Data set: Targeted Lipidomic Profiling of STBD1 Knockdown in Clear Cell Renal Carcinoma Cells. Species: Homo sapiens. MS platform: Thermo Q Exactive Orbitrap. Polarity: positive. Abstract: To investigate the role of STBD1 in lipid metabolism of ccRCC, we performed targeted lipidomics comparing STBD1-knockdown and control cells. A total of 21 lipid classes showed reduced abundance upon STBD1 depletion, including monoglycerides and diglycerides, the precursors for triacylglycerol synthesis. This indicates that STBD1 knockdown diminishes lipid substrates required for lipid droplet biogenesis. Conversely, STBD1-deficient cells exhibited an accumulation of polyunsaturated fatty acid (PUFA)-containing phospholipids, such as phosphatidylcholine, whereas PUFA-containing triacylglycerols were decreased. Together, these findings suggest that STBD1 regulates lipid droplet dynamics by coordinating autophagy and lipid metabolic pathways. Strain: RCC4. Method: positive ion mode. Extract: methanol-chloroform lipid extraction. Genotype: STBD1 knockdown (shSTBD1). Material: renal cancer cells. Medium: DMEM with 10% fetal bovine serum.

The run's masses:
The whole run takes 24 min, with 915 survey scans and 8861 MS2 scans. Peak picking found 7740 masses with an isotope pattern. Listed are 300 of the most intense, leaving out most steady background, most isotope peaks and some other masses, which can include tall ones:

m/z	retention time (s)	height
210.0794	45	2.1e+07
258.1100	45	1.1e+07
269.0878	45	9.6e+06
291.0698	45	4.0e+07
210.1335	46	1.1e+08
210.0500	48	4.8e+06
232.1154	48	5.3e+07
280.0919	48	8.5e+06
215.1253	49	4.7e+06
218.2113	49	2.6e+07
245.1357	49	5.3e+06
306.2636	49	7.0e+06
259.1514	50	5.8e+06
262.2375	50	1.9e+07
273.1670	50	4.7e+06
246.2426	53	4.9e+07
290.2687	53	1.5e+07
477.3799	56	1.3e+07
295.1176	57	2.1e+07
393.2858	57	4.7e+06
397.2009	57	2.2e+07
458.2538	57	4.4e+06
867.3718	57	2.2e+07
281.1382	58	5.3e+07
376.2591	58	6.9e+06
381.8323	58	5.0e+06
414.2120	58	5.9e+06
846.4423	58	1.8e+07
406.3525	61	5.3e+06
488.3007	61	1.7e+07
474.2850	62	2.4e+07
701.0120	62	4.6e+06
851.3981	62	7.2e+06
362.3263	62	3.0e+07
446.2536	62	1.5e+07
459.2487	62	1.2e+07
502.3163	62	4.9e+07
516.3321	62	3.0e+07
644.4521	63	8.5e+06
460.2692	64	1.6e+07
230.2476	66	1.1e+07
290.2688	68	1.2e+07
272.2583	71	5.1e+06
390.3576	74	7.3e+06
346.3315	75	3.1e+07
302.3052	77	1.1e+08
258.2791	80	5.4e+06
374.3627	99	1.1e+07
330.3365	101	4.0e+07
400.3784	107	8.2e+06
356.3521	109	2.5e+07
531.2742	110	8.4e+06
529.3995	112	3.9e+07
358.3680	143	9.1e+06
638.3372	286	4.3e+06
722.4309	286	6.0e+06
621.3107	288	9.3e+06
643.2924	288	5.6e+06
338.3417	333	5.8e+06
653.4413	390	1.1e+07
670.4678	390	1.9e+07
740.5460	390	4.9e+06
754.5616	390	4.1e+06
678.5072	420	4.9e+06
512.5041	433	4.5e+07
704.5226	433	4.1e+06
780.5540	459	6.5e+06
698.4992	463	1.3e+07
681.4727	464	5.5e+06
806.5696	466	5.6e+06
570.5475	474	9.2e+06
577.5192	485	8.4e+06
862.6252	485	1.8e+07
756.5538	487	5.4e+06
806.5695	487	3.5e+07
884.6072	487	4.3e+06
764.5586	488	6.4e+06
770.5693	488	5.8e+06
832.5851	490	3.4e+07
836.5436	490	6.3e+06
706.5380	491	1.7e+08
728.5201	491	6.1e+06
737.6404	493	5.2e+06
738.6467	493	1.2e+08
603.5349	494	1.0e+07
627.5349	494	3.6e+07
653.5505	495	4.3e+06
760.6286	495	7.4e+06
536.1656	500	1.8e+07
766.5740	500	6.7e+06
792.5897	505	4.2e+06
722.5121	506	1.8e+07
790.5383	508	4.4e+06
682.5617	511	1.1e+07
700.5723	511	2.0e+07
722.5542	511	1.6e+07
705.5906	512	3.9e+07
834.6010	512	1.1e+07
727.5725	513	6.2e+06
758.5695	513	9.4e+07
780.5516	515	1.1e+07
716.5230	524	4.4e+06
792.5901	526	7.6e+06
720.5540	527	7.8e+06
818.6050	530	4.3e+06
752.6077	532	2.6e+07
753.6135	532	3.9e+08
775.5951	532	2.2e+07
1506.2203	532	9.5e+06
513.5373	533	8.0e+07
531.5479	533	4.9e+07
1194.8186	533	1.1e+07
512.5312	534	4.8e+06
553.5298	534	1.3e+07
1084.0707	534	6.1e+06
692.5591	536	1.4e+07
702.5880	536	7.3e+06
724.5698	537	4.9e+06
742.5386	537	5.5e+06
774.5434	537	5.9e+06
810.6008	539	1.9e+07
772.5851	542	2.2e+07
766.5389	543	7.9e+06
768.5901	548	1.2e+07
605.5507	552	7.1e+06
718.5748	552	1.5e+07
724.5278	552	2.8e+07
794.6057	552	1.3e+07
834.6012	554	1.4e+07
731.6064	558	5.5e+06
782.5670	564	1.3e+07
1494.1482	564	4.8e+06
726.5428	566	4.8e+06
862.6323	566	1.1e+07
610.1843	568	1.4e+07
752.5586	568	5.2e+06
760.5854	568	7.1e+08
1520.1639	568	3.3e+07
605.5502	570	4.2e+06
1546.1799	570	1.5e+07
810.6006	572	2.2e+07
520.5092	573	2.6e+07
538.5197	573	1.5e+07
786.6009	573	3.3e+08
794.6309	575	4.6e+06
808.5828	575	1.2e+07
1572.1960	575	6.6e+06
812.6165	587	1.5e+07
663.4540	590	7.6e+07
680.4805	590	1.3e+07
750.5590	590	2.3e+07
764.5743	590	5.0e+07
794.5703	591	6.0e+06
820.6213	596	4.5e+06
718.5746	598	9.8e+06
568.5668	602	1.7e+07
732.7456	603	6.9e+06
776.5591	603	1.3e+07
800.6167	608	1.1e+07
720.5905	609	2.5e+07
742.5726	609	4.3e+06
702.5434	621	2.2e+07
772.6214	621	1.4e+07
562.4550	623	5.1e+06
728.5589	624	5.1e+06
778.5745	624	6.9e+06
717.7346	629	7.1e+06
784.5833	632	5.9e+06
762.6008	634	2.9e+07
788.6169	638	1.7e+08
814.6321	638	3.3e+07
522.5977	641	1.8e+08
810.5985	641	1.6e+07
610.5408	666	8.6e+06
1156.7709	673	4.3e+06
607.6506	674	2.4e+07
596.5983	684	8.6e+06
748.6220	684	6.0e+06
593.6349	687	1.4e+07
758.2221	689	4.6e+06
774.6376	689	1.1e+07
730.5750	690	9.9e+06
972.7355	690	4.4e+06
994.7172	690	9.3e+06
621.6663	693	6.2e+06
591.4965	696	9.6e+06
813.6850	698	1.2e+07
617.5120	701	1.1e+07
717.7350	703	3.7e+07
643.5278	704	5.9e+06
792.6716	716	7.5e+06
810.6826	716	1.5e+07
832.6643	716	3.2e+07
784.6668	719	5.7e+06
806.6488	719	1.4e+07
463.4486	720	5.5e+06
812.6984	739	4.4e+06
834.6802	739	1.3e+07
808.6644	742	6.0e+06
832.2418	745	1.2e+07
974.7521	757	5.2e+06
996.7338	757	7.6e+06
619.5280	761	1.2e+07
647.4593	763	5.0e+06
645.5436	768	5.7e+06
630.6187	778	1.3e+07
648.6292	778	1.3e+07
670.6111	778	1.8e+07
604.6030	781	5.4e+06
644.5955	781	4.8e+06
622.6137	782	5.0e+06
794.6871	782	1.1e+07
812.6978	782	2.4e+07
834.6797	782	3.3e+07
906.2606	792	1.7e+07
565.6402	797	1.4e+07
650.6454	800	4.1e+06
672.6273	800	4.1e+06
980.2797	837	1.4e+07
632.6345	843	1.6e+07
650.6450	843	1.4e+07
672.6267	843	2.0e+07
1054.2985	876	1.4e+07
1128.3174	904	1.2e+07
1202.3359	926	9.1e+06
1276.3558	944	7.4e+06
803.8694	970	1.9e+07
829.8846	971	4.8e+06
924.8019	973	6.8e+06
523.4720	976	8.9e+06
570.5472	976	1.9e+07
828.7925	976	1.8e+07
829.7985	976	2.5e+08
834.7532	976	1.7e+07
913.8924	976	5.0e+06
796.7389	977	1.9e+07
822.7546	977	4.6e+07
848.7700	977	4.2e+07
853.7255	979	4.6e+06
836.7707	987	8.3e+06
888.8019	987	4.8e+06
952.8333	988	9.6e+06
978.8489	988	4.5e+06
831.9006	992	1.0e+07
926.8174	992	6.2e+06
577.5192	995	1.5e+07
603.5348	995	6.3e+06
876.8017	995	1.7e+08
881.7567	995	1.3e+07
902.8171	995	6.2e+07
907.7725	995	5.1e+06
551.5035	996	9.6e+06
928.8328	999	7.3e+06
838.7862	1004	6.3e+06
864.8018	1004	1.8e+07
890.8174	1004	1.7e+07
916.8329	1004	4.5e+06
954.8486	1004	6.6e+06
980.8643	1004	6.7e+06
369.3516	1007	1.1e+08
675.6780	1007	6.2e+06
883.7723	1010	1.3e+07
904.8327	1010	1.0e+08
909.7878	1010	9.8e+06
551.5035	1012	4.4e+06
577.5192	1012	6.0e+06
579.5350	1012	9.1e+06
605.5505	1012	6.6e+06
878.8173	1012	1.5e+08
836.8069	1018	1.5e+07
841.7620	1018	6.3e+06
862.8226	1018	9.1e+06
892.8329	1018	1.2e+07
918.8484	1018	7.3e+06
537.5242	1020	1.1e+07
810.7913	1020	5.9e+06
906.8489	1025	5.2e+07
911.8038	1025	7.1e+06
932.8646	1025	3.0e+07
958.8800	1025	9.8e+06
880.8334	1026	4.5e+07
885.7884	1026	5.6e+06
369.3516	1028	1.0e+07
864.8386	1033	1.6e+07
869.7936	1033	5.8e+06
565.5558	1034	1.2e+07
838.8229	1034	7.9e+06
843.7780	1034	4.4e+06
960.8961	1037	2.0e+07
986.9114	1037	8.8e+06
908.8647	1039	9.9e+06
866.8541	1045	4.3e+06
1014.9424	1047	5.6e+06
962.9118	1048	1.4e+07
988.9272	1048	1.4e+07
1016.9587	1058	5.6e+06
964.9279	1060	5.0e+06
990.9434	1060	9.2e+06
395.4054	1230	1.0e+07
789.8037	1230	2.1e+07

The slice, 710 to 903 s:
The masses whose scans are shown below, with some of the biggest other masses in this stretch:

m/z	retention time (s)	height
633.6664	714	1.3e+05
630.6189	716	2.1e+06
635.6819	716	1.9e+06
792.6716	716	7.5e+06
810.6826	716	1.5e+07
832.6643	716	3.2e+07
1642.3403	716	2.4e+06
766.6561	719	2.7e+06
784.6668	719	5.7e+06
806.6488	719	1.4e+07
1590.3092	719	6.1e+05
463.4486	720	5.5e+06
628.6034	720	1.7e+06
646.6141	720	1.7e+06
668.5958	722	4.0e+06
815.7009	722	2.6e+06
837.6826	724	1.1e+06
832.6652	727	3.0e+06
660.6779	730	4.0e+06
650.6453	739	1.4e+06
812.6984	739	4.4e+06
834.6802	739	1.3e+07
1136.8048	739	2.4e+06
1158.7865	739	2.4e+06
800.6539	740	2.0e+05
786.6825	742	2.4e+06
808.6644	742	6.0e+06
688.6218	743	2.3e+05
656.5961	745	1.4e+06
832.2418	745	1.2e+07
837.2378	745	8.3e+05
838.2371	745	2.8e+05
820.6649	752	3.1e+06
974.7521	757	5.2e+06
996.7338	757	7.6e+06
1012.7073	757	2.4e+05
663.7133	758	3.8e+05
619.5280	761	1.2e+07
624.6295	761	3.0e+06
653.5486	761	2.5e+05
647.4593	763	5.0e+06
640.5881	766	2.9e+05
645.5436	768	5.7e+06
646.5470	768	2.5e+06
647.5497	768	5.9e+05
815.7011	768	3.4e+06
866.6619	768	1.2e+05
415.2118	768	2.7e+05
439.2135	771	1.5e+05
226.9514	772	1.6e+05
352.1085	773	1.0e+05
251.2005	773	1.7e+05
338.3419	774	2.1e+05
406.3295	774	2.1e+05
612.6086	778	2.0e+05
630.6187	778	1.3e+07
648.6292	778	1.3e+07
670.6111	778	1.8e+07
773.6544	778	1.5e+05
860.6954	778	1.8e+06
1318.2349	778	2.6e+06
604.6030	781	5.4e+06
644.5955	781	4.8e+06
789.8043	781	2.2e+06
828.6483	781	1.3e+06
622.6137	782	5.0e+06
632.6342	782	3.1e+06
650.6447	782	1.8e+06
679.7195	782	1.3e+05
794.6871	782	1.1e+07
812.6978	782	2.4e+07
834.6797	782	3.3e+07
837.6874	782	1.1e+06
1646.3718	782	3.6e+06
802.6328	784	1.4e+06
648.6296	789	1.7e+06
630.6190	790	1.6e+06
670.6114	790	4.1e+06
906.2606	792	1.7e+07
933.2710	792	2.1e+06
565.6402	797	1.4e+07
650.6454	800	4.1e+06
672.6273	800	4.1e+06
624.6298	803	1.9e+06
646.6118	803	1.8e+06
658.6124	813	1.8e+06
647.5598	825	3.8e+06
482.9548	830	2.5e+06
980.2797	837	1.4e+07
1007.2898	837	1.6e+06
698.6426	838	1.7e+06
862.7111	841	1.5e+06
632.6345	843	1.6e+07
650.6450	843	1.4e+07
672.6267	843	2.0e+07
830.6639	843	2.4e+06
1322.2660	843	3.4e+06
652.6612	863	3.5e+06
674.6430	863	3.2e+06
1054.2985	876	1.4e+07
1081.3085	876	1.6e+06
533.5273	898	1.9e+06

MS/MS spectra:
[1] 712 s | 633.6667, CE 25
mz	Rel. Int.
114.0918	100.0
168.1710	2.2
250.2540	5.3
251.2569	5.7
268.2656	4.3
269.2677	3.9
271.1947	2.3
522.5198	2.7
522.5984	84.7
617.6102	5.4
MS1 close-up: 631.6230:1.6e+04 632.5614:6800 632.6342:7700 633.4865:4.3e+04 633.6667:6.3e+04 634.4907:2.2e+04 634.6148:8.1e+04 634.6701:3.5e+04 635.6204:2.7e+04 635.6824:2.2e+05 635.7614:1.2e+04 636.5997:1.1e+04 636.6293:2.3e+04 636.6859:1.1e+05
Ranked ion formulas (unconfirmed): C42H85N2O+ 0.61. If right, neutral C42H84N2O, [M+H]+. Under C42H85N2O+: fragment formulas: 522.5984 C36H76N+, 268.2656 C17H34NO+, 250.2540 C17H32N+, 114.0918 C6H12NO+.

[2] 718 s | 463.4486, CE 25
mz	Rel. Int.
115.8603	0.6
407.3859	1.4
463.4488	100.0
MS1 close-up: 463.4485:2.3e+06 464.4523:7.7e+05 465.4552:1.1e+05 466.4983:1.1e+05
Best ion formula, uncertain: C27H55N6+.

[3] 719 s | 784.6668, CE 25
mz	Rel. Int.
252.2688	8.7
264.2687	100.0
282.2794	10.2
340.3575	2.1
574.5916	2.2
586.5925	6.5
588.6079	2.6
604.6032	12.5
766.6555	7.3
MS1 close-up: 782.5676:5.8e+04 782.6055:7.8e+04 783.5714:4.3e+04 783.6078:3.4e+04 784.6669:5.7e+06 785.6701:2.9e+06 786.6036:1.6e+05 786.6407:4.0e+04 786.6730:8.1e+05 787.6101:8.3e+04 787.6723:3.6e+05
[M+H]+ of HexCer 18:1;O2/22:0, C46H89NO8 (rule-based lipid annotation).

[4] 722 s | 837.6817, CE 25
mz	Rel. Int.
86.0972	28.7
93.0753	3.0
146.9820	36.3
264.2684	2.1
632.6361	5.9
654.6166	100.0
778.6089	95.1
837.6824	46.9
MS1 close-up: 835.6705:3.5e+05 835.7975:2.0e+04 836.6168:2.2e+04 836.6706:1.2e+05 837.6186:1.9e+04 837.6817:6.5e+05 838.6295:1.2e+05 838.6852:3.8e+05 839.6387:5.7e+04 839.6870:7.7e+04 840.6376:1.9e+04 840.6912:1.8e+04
Ion formula C47H95N2NaO6P+; adduct and structure open.

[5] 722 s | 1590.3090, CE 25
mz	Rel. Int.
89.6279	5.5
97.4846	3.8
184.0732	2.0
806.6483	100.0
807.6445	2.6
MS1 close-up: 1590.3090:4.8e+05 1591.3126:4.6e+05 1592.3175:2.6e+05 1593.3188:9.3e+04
Elutes with scan 3, and together they fit one molecule, C46H89NO8, as [M+H]+ there and [2M+Na]+ here. That would make the ion C92H178N2NaO16+.

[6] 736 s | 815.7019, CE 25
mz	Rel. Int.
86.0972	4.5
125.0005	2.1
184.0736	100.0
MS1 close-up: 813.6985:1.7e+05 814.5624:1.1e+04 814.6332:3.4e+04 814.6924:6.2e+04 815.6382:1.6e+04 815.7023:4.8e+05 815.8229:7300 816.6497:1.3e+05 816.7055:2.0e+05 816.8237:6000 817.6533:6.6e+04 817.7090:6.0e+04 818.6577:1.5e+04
[M+H]+ of SM 42:1;O2, C47H95N2O6P.
Peak formulas, by exact mass: m/z 86.0972 C5H12N+ | m/z 184.0736 C5H15NO4P+

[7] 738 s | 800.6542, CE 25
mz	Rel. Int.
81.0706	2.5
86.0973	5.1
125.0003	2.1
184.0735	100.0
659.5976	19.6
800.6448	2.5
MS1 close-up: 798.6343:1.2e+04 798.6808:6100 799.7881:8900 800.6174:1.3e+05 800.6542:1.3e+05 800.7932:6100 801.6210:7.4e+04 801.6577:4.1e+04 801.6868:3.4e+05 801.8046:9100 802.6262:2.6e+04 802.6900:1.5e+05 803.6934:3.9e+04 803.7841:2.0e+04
Probably PC O-38:2, C46H90NO7P, as [M+H]+. The spectrum may be mixed.
Peak formulas, by exact mass: m/z 86.0973 C5H12N+ | m/z 184.0735 C5H15NO4P+

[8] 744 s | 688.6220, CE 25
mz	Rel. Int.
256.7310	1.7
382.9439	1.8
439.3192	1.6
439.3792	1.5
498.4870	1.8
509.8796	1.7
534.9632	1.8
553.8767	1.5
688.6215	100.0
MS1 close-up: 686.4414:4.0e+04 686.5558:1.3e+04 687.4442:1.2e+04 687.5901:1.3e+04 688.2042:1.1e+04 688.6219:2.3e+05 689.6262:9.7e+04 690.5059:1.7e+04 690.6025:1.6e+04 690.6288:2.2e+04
Reads as inorganic or metal-containing ion.

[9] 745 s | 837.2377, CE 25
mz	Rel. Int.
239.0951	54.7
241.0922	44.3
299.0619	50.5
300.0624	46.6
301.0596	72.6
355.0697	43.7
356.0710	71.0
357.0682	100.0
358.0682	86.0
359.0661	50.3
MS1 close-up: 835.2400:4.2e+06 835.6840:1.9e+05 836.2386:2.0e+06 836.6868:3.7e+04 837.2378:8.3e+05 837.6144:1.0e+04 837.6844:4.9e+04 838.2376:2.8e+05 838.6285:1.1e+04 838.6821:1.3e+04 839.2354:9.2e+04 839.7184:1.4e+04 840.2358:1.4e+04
No confident match or formula.

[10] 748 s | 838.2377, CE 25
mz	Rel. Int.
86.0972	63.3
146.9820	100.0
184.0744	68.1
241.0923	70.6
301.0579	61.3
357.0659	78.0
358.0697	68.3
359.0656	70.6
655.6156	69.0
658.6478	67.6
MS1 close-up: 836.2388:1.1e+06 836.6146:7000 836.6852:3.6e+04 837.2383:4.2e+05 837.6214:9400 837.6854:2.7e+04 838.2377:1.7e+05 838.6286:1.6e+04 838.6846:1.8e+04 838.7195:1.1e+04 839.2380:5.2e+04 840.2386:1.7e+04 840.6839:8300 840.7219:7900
Fragments with one fitting formula: 86.0972 C5H12N+.

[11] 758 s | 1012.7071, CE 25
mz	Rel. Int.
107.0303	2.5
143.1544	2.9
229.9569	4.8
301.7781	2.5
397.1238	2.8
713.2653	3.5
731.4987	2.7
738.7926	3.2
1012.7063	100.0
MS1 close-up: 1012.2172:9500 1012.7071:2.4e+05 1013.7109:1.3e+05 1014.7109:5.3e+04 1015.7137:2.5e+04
Best ion formula, uncertain: C54H103KNO13+. This ion alone may not settle the call.

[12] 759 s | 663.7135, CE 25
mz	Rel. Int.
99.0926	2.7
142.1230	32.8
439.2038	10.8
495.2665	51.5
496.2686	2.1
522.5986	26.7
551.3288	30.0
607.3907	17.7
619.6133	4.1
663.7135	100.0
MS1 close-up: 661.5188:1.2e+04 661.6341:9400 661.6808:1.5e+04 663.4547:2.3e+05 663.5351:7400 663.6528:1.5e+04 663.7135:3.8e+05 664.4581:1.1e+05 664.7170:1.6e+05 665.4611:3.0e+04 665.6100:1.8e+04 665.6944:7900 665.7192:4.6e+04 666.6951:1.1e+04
Fragments with one fitting formula: 142.1230 C8H16NO+, 99.0926 C5H11N2+.

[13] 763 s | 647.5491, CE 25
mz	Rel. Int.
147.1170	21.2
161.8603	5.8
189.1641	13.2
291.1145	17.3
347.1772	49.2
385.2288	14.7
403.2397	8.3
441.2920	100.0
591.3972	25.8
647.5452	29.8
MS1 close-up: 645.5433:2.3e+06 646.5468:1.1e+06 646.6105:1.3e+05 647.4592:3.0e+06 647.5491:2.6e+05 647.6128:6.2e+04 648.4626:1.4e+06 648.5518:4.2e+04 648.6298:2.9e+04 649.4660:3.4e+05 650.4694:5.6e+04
Best ion formula, uncertain: C39H74NaO5+. What was isolated is the M+2 isotope of that ion. The spectrum may be mixed.

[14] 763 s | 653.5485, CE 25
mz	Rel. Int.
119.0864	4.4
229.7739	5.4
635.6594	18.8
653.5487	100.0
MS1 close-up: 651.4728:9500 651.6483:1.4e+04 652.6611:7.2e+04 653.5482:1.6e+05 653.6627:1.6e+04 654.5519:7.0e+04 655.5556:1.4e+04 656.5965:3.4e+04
Ion formula C41H74NaO4+; adduct and structure open. This ion alone may not settle the call.

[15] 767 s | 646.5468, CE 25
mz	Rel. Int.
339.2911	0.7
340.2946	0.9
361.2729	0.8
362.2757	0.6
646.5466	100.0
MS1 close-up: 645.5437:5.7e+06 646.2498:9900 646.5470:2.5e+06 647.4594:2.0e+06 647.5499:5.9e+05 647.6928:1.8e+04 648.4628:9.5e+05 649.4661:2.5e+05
Best ion formula, uncertain: C39H74NaO5+. What was isolated is the M+1 isotope of that ion.

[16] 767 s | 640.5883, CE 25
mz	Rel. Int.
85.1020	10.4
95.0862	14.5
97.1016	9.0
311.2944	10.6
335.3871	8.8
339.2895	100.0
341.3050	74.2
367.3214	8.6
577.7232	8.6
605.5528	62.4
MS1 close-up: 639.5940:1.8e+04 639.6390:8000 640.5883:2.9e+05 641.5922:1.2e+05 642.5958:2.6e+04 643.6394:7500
[M+NH4]+ of DG 18:0_18:1, C39H74O5 (rule-based lipid annotation). Double-bond positions are not determined.
Peak formulas, by exact mass: m/z 85.1020 C6H13+ | m/z 95.0862 C7H11+ | m/z 97.1016 C7H13+ | m/z 367.3214 C23H43O3+ | m/z 605.5528 C39H73O4+

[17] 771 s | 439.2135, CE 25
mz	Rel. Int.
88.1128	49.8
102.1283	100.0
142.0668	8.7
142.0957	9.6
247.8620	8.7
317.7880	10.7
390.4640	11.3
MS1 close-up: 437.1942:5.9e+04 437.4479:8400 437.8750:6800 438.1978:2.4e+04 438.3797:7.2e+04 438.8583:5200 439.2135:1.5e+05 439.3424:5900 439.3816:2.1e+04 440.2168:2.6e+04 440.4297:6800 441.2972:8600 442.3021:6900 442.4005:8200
Fragments with one fitting formula: 102.1283 C6H16N+, 88.1128 C5H14N+.

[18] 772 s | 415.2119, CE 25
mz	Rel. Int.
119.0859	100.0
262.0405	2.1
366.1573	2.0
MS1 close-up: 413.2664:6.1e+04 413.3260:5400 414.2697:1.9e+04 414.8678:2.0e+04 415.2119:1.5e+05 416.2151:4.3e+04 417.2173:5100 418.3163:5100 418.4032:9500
Best ion formula, uncertain: C24H31O6+.
Peak formulas, by exact mass: m/z 119.0859 C9H11+
Chance of each structure for C24H30O6 [M+H]+: Dimethyldibenzylidene sorbitol, Cc1ccc(C2OC3COC(c4ccc(C)c(C)c4)OC3C(C(O)CO)O2)cc1C 0.28 | CCc1ccc(C2OC3COC(c4ccc(CC)cc4)OC3C(C(O)CO)O2)cc1 0.07 | not listed 0.65

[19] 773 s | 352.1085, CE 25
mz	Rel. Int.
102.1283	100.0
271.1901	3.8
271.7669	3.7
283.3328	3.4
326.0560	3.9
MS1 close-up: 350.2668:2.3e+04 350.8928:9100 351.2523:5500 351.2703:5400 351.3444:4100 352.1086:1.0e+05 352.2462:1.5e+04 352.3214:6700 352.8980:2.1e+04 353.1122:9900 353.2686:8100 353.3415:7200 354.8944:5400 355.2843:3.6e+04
Fragments with one fitting formula: 102.1283 C6H16N+. Ranked ion formulas (unconfirmed): C9H22NO13+ 0.54.

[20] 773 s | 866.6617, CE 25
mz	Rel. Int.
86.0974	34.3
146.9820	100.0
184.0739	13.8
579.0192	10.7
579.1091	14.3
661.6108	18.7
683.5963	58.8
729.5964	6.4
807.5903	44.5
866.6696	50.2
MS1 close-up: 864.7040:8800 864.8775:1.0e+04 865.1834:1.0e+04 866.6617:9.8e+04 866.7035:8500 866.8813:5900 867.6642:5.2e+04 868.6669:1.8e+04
Probably PC 40:1, C48H94NO8P, as [M+Na]+. This ion alone may not settle the call.
Peak formulas, by exact mass: m/z 86.0974 C5H12N+ | m/z 146.9820 C2H5NaO4P+ | m/z 683.5963 C43H80NaO4+ | m/z 807.5903 C45H85NaO8P+ | m/z 866.6696 C48H94NNaO8P+ precursor

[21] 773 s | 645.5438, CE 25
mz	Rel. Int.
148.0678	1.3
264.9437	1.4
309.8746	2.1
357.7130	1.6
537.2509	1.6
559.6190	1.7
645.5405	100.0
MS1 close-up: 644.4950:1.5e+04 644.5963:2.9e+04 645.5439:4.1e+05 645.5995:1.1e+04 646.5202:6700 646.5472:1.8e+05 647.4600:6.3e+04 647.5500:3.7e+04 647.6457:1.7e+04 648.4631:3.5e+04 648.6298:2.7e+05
Comes out with scan 16, and together they fit one molecule, C39H74O5, as [M+NH4]+ there and [M+Na]+ here. From this scan alone: Reads as inorganic or metal-containing ion.

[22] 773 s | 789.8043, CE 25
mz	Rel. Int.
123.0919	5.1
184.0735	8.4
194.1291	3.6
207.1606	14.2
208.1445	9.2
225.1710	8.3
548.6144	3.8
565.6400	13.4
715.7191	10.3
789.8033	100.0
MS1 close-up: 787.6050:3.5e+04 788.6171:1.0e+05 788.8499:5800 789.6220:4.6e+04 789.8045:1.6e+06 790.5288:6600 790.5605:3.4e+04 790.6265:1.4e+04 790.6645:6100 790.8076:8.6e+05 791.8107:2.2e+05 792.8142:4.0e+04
Fragments with one fitting formula: 123.0919 C7H11N2+.

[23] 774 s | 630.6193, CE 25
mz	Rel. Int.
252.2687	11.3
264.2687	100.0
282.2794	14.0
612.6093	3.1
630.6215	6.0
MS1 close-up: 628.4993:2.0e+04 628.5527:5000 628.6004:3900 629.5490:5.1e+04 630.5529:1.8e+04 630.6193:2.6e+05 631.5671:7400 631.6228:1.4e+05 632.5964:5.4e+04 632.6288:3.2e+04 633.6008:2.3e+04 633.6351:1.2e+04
[M+H-H2O]+ of Cer 18:1;O2/24:1, C42H81NO3 (rule-based lipid annotation).

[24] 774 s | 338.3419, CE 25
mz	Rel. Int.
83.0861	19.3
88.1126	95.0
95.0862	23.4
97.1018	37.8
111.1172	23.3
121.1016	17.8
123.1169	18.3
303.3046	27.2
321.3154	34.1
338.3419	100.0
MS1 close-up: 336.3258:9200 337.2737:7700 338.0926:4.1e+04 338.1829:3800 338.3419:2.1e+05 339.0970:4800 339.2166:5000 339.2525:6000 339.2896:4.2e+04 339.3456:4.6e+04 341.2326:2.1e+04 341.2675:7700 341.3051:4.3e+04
Probably FA 22:1 amide, C22H43NO, as [M+H]+.
Peak formulas, by exact mass: m/z 83.0861 C6H11+ | m/z 88.1126 C5H14N+ | m/z 95.0862 C7H11+ | m/z 97.1018 C7H13+ | m/z 111.1172 C8H15+ | m/z 121.1016 C9H13+ | m/z 123.1169 C9H15+ | m/z 338.3419 C22H44NO+ precursor

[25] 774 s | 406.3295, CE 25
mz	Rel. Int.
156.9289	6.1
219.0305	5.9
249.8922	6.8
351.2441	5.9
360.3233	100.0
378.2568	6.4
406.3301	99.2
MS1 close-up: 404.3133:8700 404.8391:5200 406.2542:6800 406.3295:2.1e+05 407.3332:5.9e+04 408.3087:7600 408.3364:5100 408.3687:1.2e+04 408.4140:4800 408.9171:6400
Best ion formula, uncertain: C23H45NNaO3+. A better scan would help confirm this.

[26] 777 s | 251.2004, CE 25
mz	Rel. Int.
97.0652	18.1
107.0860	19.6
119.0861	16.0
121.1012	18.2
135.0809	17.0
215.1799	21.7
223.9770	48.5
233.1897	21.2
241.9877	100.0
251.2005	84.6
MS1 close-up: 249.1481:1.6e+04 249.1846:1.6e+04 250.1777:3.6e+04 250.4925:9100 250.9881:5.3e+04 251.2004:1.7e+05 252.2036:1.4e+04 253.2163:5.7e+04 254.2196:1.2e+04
Ion formula C16H27O2+; adduct and structure open.
Peak formulas, by exact mass: m/z 97.0652 C6H9O+ | m/z 107.0860 C8H11+ | m/z 119.0861 C9H11+ | m/z 121.1012 C9H13+ | m/z 135.0809 C9H11O+ | m/z 215.1799 C16H23+ | m/z 251.2005 C16H27O2+ precursor

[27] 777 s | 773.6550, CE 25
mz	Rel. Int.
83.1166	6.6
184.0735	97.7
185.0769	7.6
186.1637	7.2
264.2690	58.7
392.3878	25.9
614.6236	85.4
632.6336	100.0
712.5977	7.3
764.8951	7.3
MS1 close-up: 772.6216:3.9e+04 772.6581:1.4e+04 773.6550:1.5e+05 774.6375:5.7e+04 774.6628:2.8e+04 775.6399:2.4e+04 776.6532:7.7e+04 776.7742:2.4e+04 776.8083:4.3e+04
Ion formula C44H90N2O6P+; adduct and structure open.

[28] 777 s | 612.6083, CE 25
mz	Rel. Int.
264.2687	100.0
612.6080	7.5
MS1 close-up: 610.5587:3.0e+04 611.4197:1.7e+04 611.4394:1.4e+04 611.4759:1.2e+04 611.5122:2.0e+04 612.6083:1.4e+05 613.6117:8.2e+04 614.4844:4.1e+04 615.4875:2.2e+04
Elutes with scan 23, and together they fit one molecule, C42H81NO3, as [M+H-H2O]+ there and [M+H-2H2O]+ here. That would make the ion C42H78NO+.

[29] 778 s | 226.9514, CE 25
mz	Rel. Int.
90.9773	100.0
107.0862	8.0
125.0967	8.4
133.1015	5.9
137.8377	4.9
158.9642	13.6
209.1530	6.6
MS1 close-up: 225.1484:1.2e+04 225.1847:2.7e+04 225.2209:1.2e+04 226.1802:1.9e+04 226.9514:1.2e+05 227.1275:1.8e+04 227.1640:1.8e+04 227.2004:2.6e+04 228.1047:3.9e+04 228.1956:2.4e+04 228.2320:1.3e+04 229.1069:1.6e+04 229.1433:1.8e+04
Reads as salt cluster ion. A better scan would help confirm this.

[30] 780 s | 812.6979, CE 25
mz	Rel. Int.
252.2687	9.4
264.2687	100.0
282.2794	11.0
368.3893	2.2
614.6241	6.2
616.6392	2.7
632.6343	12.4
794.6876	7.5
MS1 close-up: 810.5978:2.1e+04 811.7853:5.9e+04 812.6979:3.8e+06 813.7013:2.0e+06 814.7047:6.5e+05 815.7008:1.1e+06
Lipid: HexCer 18:1;O2/24:0 (C48H93NO8, [M+H]+).

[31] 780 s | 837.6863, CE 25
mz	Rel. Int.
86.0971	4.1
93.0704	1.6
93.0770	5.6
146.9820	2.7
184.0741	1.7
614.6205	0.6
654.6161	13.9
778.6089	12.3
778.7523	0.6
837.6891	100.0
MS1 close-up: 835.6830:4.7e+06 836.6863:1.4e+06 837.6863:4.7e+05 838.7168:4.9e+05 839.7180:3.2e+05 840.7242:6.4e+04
Ion formula C47H95N2NaO6P+; adduct and structure open.

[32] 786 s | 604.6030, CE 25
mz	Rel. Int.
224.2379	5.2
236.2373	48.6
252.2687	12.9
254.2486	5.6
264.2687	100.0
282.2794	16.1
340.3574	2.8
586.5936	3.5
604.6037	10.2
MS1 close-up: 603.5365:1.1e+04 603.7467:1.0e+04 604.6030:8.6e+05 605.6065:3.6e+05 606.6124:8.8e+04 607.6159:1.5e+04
Ion formula C40H78NO2+; adduct and structure open.

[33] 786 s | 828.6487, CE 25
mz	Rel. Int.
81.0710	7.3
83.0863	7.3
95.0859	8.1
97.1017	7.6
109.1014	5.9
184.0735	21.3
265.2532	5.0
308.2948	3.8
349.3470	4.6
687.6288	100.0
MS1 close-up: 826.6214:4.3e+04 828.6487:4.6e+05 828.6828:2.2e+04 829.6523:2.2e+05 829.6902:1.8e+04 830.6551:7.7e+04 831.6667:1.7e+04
Ion formula C47H91NO8P+; adduct and structure open.

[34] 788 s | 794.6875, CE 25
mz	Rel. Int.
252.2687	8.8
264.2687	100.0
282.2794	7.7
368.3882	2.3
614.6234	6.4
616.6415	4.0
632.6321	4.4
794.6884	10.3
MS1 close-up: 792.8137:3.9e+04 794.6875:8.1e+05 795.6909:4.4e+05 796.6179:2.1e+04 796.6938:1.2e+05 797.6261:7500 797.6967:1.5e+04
Appears at about the same time as scan 30, and the two masses fit one molecule, C48H93NO8, as [M+H]+ there and [M+H-H2O]+ here. So this ion is probably C48H92NO7+.

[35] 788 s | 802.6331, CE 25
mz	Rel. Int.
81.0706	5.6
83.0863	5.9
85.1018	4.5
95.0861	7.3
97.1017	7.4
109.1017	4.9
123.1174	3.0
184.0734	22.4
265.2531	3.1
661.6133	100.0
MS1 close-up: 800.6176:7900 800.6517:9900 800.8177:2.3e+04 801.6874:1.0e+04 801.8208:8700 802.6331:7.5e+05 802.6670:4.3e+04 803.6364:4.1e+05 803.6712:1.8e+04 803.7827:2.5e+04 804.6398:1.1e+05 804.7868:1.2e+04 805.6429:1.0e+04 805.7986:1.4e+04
Ion formula C45H89NO8P+; adduct and structure open.

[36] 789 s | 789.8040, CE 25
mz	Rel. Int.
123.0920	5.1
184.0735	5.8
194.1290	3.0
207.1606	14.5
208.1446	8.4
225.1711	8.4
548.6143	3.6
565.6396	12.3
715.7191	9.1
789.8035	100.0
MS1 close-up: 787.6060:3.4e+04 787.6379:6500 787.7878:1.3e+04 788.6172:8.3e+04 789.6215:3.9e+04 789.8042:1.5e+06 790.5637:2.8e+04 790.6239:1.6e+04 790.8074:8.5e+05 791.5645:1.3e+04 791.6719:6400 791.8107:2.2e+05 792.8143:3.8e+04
Fragments with one fitting formula: 123.0920 C7H11N2+.

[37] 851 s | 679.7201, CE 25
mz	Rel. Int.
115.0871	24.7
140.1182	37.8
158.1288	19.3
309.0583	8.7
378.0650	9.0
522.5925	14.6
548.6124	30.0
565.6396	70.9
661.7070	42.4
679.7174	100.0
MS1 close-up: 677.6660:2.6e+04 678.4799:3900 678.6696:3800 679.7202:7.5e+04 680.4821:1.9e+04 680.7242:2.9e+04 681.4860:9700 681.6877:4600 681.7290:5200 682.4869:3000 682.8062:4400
Reads as inorganic or metal-containing ion.

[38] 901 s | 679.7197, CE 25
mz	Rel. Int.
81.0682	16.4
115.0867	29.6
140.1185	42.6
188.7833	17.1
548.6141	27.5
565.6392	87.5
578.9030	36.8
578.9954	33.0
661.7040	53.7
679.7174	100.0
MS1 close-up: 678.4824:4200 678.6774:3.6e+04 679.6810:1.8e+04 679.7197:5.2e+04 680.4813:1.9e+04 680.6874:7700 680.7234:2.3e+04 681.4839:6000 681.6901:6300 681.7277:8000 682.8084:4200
Reads as inorganic or metal-containing ion.

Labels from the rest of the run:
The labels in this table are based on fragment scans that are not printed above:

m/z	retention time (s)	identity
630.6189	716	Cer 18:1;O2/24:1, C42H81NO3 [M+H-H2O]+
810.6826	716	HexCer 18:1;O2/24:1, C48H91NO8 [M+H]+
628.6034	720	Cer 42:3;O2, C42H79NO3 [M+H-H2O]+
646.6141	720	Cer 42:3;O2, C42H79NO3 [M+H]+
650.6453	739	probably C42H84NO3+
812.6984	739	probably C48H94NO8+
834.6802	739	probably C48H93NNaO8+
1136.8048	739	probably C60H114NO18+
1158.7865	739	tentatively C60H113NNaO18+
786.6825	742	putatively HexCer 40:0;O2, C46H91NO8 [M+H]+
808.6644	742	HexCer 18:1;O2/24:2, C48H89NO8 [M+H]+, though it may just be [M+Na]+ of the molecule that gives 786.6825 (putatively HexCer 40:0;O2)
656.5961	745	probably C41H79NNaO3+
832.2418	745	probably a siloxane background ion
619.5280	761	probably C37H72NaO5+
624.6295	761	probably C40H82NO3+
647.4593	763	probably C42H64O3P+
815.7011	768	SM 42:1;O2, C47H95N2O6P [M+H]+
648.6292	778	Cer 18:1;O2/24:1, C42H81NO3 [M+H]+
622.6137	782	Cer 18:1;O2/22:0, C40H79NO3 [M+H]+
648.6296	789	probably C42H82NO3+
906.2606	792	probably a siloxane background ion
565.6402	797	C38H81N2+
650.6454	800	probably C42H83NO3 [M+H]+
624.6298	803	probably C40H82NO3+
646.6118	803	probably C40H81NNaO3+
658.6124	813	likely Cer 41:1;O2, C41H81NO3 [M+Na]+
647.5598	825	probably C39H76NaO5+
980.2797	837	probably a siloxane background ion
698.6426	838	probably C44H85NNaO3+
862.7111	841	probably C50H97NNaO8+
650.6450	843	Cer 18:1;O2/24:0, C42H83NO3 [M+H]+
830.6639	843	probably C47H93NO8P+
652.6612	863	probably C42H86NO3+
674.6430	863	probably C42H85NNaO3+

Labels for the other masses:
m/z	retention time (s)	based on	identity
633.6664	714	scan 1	no label
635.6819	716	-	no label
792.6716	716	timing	probably [M+H-H2O]+ of the molecule that gives 810.6826 (HexCer 18:1;O2/24:1)
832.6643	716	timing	probably [M+Na]+ of the molecule that gives 810.6826 (HexCer 18:1;O2/24:1)
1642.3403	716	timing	probably [2M+Na]+ of the molecule that gives 810.6826 (HexCer 18:1;O2/24:1)
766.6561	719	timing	probably [M+H-H2O]+ of the molecule that gives 784.6668 (HexCer 18:1;O2/22:0)
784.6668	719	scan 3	HexCer 18:1;O2/22:0, C46H89NO8 [M+H]+
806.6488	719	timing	probably [M+Na]+ of the molecule that gives 784.6668 (HexCer 18:1;O2/22:0)
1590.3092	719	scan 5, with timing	probably [2M+Na]+ of the molecule that gives 784.6668 (HexCer 18:1;O2/22:0)
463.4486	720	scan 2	tentatively C27H55N6+
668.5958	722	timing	probably [M+Na]+ of the molecule that gives 646.6141 (Cer 42:3;O2)
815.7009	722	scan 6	SM 42:1;O2, C47H95N2O6P [M+H]+
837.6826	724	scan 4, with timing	probably [M+Na]+ of the molecule that gives 815.7009 (SM 42:1;O2)
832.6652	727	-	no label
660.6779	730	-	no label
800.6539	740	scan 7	likely PC O-38:2, C46H90NO7P [M+H]+ (the spectrum may be mixed)
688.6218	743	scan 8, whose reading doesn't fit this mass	no label
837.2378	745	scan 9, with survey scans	probably an isotope peak of 836.2386
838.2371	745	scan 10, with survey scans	probably an isotope peak of 836.2386
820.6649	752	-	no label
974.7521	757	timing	probably [M+H]+ of the molecule that gives 1012.7073 (tentatively C54H103NO13)
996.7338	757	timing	probably [M+Na]+ of the molecule that gives 1012.7073 (tentatively C54H103NO13)
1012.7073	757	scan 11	tentatively C54H103KNO13+, which with 974.7521 and 996.7338 fits [M+K]+ of C54H103NO13
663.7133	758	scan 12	no label
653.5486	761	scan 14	probably C41H74NaO4+
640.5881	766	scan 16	DG 18:0_18:1, C39H74O5 [M+NH4]+
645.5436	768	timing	probably [M+Na]+ of the molecule that gives 640.5881 (DG 18:0_18:1)
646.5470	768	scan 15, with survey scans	probably an isotope peak of 645.5436
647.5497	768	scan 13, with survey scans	probably an isotope peak of 645.5436
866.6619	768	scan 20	likely PC 40:1, C48H94NO8P [M+Na]+
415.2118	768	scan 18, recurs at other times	tentatively C24H31O6+ (perhaps background, or a peak's tail)
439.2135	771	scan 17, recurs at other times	no label (perhaps background, or a peak's tail)
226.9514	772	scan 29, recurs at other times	probably a salt cluster ion (perhaps background, or a peak's tail)
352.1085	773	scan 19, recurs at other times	no label (perhaps background, or a peak's tail)
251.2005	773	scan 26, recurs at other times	C16H27O2+ (perhaps background, or a peak's tail)
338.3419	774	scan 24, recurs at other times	likely FA 22:1 amide, C22H43NO [M+H]+, usually a lab contaminant (perhaps background, or a peak's tail)
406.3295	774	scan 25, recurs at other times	tentatively C23H45NNaO3+ (perhaps background, or a peak's tail)
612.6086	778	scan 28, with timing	probably [M+H-2H2O]+ of the molecule that gives 648.6292 (Cer 18:1;O2/24:1)
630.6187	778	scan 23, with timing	probably [M+H-H2O]+ of the molecule that gives 648.6292 (Cer 18:1;O2/24:1)
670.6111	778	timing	probably [M+Na]+ of the molecule that gives 648.6292 (Cer 18:1;O2/24:1)
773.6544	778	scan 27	probably C44H90N2O6P+
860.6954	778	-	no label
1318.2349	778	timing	probably [2M+Na]+ of the molecule that gives 648.6292 (Cer 18:1;O2/24:1)
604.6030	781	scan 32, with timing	probably [M+H-H2O]+ of the molecule that gives 622.6137 (Cer 18:1;O2/22:0)
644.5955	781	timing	probably [M+Na]+ of the molecule that gives 622.6137 (Cer 18:1;O2/22:0)
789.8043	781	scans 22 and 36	no label
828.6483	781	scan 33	probably C47H91NO8P+
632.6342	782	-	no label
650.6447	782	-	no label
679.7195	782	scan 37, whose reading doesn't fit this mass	no label
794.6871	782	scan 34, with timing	probably [M+H-H2O]+ of the molecule that gives 812.6978 (HexCer 18:1;O2/24:0)
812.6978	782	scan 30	HexCer 18:1;O2/24:0, C48H93NO8 [M+H]+
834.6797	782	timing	probably [M+Na]+ of the molecule that gives 812.6978 (HexCer 18:1;O2/24:0)
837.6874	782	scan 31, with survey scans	probably an isotope peak of 834.6797, and not the ion that its scan alone suggests
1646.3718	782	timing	probably [2M+Na]+ of the molecule that gives 812.6978 (HexCer 18:1;O2/24:0)
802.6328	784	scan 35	probably C45H89NO8P+
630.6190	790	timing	probably [M+H-H2O]+ of the molecule that gives 648.6296 (C42H81NO3)
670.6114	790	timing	probably [M+Na]+ of the molecule that gives 648.6296 (C42H81NO3)
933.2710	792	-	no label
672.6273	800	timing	probably [M+Na]+ of the molecule that gives 650.6454 (C42H83NO3)
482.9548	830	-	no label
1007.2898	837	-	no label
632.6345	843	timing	probably [M+H-H2O]+ of the molecule that gives 650.6450 (Cer 18:1;O2/24:0)
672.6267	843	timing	probably [M+Na]+ of the molecule that gives 650.6450 (Cer 18:1;O2/24:0)
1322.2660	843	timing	probably [2M+Na]+ of the molecule that gives 650.6450 (Cer 18:1;O2/24:0)
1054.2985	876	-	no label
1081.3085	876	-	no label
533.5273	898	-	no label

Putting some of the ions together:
- At 716 s, 4 masses probably come from one molecule, HexCer 18:1;O2/24:1 (C48H91NO8): 810.6826 [M+H]+, 832.6643 [M+Na]+, 792.6716 [M+H-H2O]+ and 1642.3403 [2M+Na]+.
- At 719 s, 4 masses probably come from one molecule, HexCer 18:1;O2/22:0 (C46H89NO8): 784.6668 [M+H]+, 806.6488 [M+Na]+, 766.6561 [M+H-H2O]+ and 1590.3092 [2M+Na]+.
- At 720 s, 2 masses probably come from one molecule, Cer 42:3;O2 (C42H79NO3): 646.6141 [M+H]+ and 668.5958 [M+Na]+.
- At 722 s, 2 masses probably come from one molecule, SM 42:1;O2 (C47H95N2O6P): 815.7009 [M+H]+ and 837.6826 [M+Na]+.
- At 757 s, 3 masses probably come from one molecule, C54H103NO13: 1012.7073 [M+K]+, 974.7521 [M+H]+ and 996.7338 [M+Na]+.
- At 766 s, 2 masses probably come from one molecule, DG 18:0_18:1 (C39H74O5): 640.5881 [M+NH4]+ and 645.5436 [M+Na]+.
- At 778 s, 5 masses probably come from one molecule, Cer 18:1;O2/24:1 (C42H81NO3): 648.6292 [M+H]+, 670.6111 [M+Na]+, 630.6187 [M+H-H2O]+, 612.6086 [M+H-2H2O]+ and 1318.2349 [2M+Na]+.
- At 782 s, 4 masses probably come from one molecule, HexCer 18:1;O2/24:0 (C48H93NO8): 812.6978 [M+H]+, 834.6797 [M+Na]+, 794.6871 [M+H-H2O]+ and 1646.3718 [2M+Na]+.
- At 782 s, 3 masses probably come from one molecule, Cer 18:1;O2/22:0 (C40H79NO3): 622.6137 [M+H]+, 644.5955 [M+Na]+ and 604.6030 [M+H-H2O]+.
- At 789 s, 3 masses probably come from one molecule, C42H81NO3: 648.6296 [M+H]+, 670.6114 [M+Na]+ and 630.6190 [M+H-H2O]+.
- At 800 s, 2 masses probably come from one molecule, C42H83NO3: 650.6454 [M+H]+ and 672.6273 [M+Na]+.
- At 843 s, 4 masses probably come from one molecule, Cer 18:1;O2/24:0 (C42H83NO3): 650.6450 [M+H]+, 672.6267 [M+Na]+, 632.6345 [M+H-H2O]+ and 1322.2660 [2M+Na]+.